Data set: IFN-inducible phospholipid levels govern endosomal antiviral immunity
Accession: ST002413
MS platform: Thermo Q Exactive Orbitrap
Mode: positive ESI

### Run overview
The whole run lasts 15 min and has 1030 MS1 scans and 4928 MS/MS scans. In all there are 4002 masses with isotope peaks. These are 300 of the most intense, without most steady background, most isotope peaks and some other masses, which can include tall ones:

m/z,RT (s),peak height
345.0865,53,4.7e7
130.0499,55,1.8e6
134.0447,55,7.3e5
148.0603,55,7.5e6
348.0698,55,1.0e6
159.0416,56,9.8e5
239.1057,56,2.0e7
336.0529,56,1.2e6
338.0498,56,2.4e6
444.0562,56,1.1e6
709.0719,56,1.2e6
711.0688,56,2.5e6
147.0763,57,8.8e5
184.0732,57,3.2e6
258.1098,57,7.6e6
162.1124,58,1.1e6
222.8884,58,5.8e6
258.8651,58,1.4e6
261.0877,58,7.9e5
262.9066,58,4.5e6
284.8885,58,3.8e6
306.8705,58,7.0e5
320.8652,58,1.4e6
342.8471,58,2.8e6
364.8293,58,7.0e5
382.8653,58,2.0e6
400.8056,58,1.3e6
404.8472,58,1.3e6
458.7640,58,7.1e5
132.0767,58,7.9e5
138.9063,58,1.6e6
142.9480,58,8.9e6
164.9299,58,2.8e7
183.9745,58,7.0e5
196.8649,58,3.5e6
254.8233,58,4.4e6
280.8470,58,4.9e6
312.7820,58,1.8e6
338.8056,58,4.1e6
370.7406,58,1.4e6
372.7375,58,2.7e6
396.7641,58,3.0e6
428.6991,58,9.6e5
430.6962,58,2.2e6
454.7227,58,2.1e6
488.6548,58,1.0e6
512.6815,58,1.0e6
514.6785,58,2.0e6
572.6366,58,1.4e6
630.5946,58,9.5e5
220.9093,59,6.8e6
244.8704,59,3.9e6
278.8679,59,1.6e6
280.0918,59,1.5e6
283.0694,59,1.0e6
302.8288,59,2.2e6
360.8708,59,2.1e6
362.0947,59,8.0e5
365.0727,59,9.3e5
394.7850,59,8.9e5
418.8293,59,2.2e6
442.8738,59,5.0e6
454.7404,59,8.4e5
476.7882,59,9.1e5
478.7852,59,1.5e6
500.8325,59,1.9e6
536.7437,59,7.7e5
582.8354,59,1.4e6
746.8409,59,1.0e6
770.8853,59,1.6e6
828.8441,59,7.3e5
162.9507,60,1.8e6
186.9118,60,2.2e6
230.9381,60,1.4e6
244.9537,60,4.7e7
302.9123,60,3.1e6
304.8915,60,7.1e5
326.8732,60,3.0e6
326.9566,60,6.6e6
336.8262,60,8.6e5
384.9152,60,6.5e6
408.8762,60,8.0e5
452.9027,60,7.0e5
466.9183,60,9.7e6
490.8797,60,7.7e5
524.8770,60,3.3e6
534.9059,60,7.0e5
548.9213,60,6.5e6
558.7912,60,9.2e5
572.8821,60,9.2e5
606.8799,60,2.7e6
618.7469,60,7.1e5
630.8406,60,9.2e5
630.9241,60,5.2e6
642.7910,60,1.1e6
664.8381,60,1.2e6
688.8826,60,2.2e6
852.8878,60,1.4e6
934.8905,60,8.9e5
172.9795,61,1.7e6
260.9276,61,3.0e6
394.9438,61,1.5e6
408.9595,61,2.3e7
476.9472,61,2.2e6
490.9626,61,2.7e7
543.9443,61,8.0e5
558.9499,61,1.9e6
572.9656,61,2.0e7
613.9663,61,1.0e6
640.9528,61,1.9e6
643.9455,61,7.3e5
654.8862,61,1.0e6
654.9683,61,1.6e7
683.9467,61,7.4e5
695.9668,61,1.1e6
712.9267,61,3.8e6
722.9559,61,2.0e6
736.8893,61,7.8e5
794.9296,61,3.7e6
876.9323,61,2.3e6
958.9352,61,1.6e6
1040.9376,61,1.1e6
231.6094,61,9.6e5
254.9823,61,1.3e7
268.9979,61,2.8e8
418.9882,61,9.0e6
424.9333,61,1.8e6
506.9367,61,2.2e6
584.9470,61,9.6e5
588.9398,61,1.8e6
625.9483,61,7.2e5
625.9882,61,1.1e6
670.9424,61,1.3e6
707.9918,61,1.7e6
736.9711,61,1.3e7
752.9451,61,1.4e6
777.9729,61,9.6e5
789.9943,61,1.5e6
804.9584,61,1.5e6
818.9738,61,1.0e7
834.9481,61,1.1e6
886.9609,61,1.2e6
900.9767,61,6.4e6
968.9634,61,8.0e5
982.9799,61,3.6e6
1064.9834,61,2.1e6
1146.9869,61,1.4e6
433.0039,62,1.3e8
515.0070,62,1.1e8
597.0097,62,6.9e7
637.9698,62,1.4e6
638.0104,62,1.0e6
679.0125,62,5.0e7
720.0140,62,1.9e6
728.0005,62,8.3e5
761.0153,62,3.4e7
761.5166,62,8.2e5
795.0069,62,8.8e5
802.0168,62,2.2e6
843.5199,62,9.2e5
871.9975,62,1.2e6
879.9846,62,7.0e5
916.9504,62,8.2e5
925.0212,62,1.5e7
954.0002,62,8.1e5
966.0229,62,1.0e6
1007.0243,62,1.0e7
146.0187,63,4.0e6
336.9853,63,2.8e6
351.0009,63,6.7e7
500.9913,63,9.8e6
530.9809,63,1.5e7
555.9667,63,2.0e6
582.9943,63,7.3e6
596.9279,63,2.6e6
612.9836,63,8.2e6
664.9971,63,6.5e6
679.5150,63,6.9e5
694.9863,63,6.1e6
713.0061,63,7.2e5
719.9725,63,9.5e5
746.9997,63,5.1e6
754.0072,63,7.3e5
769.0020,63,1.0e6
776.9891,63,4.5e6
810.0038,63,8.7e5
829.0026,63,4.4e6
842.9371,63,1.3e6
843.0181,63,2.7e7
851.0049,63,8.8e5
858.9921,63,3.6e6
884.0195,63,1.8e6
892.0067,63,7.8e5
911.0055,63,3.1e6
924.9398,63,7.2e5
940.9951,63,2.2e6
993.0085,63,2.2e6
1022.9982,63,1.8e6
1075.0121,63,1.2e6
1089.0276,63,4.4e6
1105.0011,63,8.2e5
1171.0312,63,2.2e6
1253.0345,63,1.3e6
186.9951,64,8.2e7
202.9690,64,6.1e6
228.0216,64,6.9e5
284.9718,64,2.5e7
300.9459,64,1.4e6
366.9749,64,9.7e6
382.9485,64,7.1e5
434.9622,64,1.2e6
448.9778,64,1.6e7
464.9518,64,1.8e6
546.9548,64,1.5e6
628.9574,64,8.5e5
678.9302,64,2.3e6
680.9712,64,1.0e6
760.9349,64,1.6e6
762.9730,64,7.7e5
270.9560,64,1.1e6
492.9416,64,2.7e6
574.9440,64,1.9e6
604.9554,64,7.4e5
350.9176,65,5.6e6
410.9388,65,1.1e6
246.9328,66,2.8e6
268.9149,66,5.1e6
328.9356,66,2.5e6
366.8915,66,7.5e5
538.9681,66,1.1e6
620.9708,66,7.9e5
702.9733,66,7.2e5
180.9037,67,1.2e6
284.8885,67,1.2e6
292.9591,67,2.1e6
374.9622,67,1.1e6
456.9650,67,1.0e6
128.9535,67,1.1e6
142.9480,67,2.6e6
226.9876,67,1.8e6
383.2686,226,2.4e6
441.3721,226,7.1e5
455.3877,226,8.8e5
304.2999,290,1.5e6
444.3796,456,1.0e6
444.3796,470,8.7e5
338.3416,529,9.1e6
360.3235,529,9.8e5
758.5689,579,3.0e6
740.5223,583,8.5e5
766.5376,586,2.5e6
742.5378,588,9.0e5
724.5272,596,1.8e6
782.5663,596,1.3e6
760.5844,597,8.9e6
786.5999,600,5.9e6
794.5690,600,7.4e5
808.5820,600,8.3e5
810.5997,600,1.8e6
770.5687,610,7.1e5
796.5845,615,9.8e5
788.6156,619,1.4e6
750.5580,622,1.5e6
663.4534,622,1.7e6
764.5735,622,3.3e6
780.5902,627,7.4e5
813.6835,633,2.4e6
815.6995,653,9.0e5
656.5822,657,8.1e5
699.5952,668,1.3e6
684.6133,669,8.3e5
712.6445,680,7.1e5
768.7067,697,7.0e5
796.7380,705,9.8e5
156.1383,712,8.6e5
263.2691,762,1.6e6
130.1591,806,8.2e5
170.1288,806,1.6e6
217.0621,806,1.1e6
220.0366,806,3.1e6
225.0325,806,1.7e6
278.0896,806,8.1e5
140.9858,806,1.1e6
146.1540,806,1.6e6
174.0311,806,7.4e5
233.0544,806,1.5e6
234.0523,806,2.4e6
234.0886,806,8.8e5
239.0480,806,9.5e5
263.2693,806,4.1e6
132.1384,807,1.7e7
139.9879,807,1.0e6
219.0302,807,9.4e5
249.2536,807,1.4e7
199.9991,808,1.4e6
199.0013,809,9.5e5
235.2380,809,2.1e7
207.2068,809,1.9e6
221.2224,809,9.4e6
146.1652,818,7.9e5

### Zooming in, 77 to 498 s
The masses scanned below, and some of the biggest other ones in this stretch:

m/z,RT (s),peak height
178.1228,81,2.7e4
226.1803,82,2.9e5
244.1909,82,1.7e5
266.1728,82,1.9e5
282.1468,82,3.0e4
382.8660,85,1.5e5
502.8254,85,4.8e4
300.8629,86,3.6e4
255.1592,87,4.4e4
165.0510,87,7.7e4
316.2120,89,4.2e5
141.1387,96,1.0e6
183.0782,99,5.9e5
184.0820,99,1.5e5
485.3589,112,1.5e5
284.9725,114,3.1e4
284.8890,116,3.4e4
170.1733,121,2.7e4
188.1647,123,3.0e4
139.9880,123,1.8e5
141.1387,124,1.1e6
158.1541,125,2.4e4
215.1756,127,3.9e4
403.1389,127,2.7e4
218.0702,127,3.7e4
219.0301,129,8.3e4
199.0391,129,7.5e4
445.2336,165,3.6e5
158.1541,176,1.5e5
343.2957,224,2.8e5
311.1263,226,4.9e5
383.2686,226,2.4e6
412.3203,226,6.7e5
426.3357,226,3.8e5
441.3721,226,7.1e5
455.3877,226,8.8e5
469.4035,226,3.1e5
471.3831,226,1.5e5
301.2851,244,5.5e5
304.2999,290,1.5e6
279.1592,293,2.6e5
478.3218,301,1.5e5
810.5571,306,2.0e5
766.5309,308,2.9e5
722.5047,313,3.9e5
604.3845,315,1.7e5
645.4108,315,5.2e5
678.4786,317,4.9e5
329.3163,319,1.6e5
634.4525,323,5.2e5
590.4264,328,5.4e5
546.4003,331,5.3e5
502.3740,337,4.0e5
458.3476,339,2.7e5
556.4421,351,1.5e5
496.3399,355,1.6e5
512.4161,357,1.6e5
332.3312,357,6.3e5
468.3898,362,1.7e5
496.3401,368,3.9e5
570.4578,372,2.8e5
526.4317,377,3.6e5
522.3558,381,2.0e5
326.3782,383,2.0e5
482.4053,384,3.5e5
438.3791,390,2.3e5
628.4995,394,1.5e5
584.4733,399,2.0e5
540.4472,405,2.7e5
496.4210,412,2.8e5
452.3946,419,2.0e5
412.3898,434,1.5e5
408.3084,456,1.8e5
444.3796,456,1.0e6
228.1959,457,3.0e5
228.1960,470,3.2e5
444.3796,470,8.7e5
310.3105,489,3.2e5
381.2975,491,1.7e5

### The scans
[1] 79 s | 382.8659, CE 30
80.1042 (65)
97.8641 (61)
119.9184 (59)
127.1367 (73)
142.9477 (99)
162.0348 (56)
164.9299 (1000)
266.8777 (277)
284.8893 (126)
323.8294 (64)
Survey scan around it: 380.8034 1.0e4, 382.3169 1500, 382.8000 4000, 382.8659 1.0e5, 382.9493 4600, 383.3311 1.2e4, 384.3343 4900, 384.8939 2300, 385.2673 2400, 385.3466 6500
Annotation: Likely inorganic or metal-containing ion.

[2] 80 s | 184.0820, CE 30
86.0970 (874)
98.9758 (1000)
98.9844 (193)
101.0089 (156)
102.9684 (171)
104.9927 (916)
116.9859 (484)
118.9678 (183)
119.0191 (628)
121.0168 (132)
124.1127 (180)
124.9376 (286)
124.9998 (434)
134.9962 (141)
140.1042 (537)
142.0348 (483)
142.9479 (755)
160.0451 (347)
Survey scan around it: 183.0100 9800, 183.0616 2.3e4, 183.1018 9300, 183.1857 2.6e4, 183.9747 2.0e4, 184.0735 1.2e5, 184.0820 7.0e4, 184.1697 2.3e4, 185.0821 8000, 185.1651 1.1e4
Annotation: Precursor loses C3H6 to 142.0348. The spectrum may be mixed.

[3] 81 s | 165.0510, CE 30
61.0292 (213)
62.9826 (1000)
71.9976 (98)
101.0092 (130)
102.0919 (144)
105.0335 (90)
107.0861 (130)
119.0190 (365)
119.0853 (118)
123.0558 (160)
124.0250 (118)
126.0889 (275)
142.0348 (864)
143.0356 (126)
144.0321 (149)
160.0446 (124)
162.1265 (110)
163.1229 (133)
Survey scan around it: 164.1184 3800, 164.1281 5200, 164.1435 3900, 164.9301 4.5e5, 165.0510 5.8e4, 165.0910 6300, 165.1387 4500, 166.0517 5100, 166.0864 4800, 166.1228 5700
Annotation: By mass alone: 61.0292 C2H5O2+. The spectrum may be mixed.

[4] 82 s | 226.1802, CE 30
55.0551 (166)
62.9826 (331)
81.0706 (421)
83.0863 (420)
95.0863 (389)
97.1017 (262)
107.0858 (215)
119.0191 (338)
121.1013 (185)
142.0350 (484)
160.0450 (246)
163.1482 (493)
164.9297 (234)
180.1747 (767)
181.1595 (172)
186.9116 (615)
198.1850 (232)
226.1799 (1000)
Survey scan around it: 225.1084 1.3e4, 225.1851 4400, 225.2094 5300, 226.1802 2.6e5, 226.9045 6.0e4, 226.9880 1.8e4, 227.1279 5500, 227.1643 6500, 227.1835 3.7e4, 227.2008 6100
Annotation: The ion is C13H24NO2+. A better scan would help confirm this.
Structure candidates, most likely first: 13-amino-13-oxotridecanoic acid, NC(=O)CCCCCCCCCCCC(=O)O as [M+H-H2O]+ (in silico): 0.07; 12-cyanododecanoic acid, N#CCCCCCCCCCCCC(=O)O as [M+H]+: 0.03; other: 0.90
Annotated peaks: m/z 226.1799 precursor; m/z 181.1595 C12H21O+ (CH3NO lost); m/z 180.1747 C12H22N+ (CH2O2 lost); m/z 163.1482 C12H19+ (CH5NO2 lost); m/z 121.1013 C9H13+ (C4H11NO2 lost); m/z 107.0858 C8H11+ (C5H13NO2 lost); m/z 97.1017 C7H13+ (C6H11NO2 lost); m/z 95.0863 C7H11+ (C6H13NO2 lost); m/z 83.0863 C6H11+ (C7H13NO2 lost); m/z 81.0706 C6H9+ (C7H15NO2 lost); m/z 55.0551 C4H7+ (C9H17NO2 lost)

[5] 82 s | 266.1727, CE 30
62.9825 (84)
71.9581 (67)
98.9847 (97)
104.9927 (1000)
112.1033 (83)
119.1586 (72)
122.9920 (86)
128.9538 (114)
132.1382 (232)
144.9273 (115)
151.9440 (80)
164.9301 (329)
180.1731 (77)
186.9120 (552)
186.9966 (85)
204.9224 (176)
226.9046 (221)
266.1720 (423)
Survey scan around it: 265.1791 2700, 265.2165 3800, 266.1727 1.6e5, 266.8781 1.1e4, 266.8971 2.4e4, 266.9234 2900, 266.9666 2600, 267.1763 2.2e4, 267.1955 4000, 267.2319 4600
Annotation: Tentative composition C13H25NNaO3+. Another ion of the same compound would help confirm this. Some main peaks are unassigned, so the spectrum may be mixed.

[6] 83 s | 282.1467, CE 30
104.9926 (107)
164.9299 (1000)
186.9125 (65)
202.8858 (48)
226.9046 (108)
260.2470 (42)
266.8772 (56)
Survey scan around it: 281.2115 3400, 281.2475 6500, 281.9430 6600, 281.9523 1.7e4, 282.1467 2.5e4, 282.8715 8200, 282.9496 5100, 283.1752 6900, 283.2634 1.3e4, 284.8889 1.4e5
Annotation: Appears at about the same time as scan 5, and together they fit one molecule, C13H25NO3, as [M+Na]+ there and [M+K]+ here. The ion is then C13H25KNO3+.

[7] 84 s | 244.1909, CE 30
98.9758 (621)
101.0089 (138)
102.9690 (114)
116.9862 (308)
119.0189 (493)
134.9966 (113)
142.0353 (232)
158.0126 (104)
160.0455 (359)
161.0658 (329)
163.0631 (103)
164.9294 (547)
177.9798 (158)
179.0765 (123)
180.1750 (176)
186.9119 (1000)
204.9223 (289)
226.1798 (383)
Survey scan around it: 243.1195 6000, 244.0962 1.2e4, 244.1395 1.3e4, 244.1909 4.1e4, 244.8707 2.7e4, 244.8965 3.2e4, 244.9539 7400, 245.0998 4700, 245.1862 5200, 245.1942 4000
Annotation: Appears at about the same time as scan 5, and together they fit one molecule, C13H25NO3, as [M+Na]+ there and [M+H]+ here. The ion is then C13H26NO3+.

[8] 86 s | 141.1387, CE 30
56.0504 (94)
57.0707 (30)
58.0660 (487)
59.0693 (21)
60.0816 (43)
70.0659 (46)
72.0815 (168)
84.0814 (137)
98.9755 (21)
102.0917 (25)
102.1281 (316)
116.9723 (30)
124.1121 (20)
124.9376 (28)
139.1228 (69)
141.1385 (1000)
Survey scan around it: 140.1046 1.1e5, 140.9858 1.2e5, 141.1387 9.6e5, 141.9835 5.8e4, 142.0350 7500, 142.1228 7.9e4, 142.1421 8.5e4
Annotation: Ion C8H17N2+, likely [M+H]+ of C8H16N2; structure open.
Annotated peaks: m/z 141.1385 precursor; m/z 124.1121 C8H14N+ (NH3 lost); m/z 102.1281 C6H16N+ (C2HN lost); m/z 84.0814 C5H10N+ (C3H7N lost); m/z 72.0815 C4H10N+ (C4H7N lost); m/z 70.0659 C4H8N+ (C4H9N lost); m/z 60.0816 C3H10N+ (C5H7N lost); m/z 58.0660 C3H8N+ (C5H9N lost); m/z 57.0707 C4H9+ (C4H8N2 lost); m/z 56.0504 C3H6N+ (C5H11N lost)

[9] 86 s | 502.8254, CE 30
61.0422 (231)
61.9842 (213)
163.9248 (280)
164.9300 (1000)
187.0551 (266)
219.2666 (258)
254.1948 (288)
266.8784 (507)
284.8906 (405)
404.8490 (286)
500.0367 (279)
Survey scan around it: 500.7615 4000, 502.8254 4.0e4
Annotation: Likely inorganic or metal-containing ion.

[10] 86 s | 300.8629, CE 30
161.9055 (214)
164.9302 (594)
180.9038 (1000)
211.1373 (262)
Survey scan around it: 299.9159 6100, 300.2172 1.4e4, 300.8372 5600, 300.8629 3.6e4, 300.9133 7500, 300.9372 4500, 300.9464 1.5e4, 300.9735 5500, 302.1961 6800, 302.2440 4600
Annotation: Likely inorganic or metal-containing ion. The spectrum may be mixed.

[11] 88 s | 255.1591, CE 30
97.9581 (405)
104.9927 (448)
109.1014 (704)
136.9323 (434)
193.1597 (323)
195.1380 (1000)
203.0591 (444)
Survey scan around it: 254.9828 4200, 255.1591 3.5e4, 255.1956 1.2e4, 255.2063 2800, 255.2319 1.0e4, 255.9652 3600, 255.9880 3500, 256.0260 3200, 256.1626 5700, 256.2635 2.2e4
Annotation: Tentative composition C14H23O4+.
Structure candidates for C14H22O4 [M+H]+, most likely first: CC(=O)OC1CC2CC(C3CCCCC3)OC2O1: 0.13; other: 0.87
Annotated peaks: m/z 195.1380 C12H19O2+ (C2H4O2 lost); m/z 193.1597 C13H21O+ (CH2O3 lost); m/z 109.1014 C8H13+ (C6H10O4 lost)

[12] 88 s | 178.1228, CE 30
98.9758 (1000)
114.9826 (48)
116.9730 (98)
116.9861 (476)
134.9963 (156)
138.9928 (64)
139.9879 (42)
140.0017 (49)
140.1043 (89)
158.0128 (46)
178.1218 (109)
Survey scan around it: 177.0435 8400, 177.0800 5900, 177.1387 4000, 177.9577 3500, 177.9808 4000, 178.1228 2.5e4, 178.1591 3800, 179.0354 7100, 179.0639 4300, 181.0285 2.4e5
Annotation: Tentative composition C11H16NO+. The call may need more than this one scan. Some main peaks are unassigned, so the spectrum may be mixed.

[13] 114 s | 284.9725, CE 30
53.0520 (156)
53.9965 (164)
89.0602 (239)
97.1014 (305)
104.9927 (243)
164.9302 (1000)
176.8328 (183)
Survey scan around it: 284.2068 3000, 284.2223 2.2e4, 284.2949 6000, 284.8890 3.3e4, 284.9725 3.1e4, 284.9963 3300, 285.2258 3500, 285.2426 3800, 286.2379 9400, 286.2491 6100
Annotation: No annotation. The spectrum may be mixed.

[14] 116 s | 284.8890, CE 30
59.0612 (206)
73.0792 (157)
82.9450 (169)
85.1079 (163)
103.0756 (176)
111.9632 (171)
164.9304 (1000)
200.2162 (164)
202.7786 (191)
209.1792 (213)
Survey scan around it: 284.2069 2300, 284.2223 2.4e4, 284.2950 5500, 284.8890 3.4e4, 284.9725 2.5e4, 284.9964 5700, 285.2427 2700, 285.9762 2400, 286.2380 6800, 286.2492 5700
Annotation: By mass alone: 59.0612 C2H7N2+. The spectrum may be mixed.

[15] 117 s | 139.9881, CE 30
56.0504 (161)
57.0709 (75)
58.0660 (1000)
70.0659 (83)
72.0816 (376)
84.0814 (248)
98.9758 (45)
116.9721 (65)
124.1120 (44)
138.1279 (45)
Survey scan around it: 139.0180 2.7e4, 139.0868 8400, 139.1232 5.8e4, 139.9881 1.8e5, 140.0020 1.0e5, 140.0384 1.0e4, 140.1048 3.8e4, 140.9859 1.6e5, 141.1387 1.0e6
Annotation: Not annotated.

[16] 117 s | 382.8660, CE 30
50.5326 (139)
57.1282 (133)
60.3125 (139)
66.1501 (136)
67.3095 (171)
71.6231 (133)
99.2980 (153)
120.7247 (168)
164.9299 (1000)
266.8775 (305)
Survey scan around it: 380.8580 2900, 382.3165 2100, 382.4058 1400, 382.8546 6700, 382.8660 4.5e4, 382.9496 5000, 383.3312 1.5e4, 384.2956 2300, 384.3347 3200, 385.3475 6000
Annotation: Likely inorganic or metal-containing ion. A better scan would help confirm this.

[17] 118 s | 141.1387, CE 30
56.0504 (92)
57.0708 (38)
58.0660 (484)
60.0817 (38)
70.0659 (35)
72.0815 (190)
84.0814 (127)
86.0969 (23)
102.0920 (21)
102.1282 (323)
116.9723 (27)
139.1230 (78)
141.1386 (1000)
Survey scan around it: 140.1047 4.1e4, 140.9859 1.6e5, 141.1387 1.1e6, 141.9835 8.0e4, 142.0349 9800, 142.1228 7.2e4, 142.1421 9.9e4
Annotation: Ion C8H17N2+, likely [M+H]+ of C8H16N2; structure open.
Annotated peaks: m/z 141.1386 precursor; m/z 102.1282 C6H16N+ (C2HN lost); m/z 86.0969 C5H12N+ (C3H5N lost); m/z 84.0814 C5H10N+ (C3H7N lost); m/z 72.0815 C4H10N+ (C4H7N lost); m/z 70.0659 C4H8N+ (C4H9N lost); m/z 60.0817 C3H10N+ (C5H7N lost); m/z 58.0660 C3H8N+ (C5H9N lost); m/z 57.0708 C4H9+ (C4H8N2 lost); m/z 56.0504 C3H6N+ (C5H11N lost)

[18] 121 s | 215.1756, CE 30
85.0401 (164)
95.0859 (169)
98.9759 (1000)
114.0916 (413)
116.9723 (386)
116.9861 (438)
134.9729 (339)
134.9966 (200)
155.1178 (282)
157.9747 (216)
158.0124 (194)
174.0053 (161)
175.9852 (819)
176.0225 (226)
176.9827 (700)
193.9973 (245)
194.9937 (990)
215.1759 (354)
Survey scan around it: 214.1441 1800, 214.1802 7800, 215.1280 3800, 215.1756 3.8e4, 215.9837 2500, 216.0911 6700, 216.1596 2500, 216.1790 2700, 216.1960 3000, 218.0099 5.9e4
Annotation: Tentative composition C11H23N2O2+. The call may need more than this one scan. Some main peaks are unassigned, so the spectrum may be mixed.

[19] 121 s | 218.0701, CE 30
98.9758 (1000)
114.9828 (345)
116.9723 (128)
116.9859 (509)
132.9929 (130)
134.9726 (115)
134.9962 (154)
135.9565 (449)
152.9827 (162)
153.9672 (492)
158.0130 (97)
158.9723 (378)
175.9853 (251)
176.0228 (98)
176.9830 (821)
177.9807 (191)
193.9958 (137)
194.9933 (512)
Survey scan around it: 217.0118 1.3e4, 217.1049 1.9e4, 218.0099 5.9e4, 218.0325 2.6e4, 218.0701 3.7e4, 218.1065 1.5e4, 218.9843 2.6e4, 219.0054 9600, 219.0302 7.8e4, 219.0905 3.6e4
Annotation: No annotation. The spectrum may be mixed.

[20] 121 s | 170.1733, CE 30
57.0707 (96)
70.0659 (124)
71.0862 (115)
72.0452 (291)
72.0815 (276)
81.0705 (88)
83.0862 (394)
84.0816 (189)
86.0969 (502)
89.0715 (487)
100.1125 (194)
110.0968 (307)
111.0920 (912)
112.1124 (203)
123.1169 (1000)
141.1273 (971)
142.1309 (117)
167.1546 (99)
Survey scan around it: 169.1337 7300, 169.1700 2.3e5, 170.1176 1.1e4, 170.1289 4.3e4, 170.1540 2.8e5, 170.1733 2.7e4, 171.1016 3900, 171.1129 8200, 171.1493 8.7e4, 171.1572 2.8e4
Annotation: No confident match or formula. The spectrum may be mixed.

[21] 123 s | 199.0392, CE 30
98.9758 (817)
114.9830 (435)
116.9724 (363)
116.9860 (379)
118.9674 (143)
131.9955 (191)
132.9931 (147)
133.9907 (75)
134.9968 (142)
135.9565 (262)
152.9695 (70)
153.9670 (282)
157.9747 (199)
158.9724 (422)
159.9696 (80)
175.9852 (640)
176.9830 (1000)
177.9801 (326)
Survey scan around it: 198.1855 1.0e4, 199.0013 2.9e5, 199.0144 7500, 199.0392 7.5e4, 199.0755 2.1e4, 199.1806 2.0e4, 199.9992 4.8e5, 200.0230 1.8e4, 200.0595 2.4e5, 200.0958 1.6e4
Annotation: Likely inorganic or metal-containing ion. The spectrum may be mixed.

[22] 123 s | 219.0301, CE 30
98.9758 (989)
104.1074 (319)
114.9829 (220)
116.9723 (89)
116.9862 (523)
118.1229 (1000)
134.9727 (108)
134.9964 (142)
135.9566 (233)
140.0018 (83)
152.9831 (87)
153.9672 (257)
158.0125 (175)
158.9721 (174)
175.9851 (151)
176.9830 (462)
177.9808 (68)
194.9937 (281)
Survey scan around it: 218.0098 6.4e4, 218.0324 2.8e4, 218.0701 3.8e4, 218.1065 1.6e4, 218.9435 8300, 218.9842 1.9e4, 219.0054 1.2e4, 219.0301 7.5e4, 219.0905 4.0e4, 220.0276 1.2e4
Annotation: Precursor loses C3H6 to 176.9830. The spectrum may be mixed.

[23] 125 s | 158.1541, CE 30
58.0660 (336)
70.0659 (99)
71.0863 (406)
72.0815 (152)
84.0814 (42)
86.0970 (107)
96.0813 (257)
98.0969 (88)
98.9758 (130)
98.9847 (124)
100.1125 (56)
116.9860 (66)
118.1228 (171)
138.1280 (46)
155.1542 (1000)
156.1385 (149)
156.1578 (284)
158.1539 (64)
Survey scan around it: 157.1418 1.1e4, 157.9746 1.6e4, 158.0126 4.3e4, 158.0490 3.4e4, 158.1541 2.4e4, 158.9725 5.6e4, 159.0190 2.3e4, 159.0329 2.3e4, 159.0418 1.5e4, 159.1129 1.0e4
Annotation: Ion C9H20NO+, likely [M+H]+ of C9H19NO; structure open. The spectrum may be mixed.

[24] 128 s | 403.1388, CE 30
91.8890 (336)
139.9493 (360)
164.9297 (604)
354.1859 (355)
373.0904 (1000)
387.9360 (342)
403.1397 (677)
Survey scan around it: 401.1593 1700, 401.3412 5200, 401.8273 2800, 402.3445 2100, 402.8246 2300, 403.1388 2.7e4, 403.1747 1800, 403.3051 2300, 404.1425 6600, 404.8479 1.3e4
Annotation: Tentative composition C21H23O8+. A better scan would help confirm this. Some main peaks are unassigned, so the spectrum may be mixed.

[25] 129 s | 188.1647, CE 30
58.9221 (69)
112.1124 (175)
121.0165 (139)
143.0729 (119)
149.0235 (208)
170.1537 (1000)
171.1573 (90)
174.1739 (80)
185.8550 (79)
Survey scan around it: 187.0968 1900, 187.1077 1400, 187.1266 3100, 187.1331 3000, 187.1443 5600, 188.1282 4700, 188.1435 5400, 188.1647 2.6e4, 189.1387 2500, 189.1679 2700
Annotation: Tentative composition C10H22NO2+. A better scan would help confirm this.

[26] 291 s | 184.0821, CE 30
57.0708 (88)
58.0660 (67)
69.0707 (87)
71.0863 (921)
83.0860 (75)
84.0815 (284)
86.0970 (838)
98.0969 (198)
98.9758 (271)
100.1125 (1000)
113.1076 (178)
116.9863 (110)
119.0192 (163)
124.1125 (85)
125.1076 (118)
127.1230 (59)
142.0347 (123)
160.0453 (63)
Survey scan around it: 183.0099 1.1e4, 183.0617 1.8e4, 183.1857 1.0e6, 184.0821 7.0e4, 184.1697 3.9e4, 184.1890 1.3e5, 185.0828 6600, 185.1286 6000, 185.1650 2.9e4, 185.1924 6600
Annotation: By mass alone: 113.1076 C6H13N2+. The spectrum may be mixed.

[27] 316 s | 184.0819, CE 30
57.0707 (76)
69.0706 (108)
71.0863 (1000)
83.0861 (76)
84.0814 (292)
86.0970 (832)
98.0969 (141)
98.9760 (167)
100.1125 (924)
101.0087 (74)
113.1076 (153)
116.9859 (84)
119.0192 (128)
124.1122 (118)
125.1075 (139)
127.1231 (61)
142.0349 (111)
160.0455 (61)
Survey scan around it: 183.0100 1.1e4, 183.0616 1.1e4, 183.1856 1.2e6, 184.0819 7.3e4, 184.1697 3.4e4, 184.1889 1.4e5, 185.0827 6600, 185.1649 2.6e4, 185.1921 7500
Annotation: By mass alone: 113.1076 C6H13N2+. The spectrum may be mixed.

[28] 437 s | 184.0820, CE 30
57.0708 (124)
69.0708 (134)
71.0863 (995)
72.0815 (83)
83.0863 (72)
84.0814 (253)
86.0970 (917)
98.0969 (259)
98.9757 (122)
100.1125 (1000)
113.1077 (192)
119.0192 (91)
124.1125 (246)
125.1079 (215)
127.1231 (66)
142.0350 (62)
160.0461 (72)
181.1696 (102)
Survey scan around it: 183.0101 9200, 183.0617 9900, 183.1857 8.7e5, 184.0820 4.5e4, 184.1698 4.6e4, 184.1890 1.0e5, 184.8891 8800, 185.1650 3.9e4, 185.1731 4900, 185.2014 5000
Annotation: By mass alone: 113.1077 C6H13N2+. The spectrum may be mixed.

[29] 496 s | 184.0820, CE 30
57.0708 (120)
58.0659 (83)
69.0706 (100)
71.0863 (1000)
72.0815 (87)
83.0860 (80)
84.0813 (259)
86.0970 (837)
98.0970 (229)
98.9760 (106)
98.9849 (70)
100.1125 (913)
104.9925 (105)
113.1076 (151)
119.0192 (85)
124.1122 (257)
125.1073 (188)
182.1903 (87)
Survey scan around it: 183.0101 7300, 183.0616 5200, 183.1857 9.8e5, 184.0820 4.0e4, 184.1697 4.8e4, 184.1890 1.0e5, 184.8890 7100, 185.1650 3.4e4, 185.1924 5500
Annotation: By mass alone: 113.1076 C6H13N2+. The spectrum may be mixed.

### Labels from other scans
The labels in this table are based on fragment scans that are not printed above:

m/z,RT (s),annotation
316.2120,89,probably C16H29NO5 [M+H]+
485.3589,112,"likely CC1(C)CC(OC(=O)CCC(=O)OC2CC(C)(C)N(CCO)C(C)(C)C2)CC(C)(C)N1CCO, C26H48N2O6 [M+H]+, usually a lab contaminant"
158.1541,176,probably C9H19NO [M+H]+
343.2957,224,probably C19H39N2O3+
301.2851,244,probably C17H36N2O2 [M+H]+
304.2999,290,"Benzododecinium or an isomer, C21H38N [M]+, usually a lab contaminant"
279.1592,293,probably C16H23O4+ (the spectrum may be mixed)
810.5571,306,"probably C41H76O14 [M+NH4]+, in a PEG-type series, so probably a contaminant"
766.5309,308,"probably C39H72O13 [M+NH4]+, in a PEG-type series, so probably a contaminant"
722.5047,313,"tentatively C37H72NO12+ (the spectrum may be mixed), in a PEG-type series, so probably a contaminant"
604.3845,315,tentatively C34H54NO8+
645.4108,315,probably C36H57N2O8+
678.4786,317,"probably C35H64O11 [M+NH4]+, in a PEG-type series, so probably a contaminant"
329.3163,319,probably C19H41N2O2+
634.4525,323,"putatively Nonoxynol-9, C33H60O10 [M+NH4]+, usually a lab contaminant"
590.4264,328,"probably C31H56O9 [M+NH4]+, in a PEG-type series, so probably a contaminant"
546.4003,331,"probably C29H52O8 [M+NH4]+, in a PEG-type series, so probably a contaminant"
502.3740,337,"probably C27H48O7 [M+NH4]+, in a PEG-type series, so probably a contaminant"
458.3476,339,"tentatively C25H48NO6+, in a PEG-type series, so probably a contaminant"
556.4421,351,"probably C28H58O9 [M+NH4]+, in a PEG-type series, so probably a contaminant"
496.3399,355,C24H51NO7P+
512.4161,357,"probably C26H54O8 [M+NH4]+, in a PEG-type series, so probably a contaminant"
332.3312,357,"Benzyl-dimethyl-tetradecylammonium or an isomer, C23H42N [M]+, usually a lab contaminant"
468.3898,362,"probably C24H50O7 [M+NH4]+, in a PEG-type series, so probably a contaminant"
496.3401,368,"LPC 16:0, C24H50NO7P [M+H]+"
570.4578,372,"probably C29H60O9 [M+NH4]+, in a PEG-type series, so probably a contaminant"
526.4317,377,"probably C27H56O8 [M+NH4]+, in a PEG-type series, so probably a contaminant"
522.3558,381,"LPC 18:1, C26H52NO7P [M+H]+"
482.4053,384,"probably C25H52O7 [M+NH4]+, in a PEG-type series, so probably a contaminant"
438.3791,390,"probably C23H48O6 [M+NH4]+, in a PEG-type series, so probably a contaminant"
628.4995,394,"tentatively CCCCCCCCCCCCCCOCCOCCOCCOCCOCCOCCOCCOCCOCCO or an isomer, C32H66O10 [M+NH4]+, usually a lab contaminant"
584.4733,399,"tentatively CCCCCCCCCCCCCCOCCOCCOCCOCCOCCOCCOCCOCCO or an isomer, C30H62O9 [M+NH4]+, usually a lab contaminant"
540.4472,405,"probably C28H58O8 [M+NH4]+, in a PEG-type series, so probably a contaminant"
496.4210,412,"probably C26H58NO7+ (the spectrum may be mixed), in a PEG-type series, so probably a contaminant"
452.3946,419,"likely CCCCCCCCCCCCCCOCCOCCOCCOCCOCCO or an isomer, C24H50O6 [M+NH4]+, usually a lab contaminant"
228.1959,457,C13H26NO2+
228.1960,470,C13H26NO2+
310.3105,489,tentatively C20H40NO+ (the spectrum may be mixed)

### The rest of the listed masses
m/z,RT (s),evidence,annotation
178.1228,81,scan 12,tentatively C11H16NO+ (the spectrum may be mixed)
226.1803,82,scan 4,probably C13H24NO2+
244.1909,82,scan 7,probably C13H25NO3 [M+H]+ (the spectrum may be mixed)
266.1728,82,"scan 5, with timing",probably [M+Na]+ of the molecule that gives 244.1909 (C13H25NO3)
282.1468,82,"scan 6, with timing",probably [M+K]+ of the molecule that gives 244.1909 (C13H25NO3)
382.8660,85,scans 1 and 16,probably an inorganic or metal-containing ion
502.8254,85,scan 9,probably an inorganic or metal-containing ion
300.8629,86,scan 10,probably an inorganic or metal-containing ion
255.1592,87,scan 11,tentatively C14H23O4+
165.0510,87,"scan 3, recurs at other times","unassigned (perhaps background, or a peak's tail)"
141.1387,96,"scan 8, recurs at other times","probably C8H16N2 [M+H]+ (perhaps background, or a peak's tail)"
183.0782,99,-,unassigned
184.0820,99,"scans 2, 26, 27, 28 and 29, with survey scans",probably an isotope peak of 183.0782
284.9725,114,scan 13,unassigned
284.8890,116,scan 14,unassigned
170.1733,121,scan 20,unassigned
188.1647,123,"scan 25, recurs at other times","tentatively C10H22NO2+ (perhaps background, or a peak's tail)"
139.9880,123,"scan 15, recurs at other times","unassigned (perhaps background, or a peak's tail)"
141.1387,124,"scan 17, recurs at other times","probably C8H16N2 [M+H]+ (perhaps background, or a peak's tail)"
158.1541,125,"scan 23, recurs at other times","probably C9H19NO [M+H]+ (the spectrum may be mixed) (perhaps background, or a peak's tail)"
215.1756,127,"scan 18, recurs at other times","tentatively C11H23N2O2+ (the spectrum may be mixed) (perhaps background, or a peak's tail)"
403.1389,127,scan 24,tentatively C21H23O8+ (the spectrum may be mixed)
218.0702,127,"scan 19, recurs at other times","unassigned (perhaps background, or a peak's tail)"
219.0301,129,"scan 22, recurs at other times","unassigned (perhaps background, or a peak's tail)"
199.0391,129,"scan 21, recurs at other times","probably an inorganic or metal-containing ion (perhaps background, or a peak's tail)"
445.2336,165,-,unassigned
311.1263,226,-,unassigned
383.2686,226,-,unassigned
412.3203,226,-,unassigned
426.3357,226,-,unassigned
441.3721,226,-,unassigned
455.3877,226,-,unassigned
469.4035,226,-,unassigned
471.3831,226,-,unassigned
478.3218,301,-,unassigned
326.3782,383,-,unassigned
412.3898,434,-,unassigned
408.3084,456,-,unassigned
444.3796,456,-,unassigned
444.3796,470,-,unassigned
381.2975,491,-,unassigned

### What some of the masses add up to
- At 82 s, 3 masses probably come from one molecule, C13H25NO3: 244.1909 [M+H]+, 266.1728 [M+Na]+ and 282.1468 [M+K]+.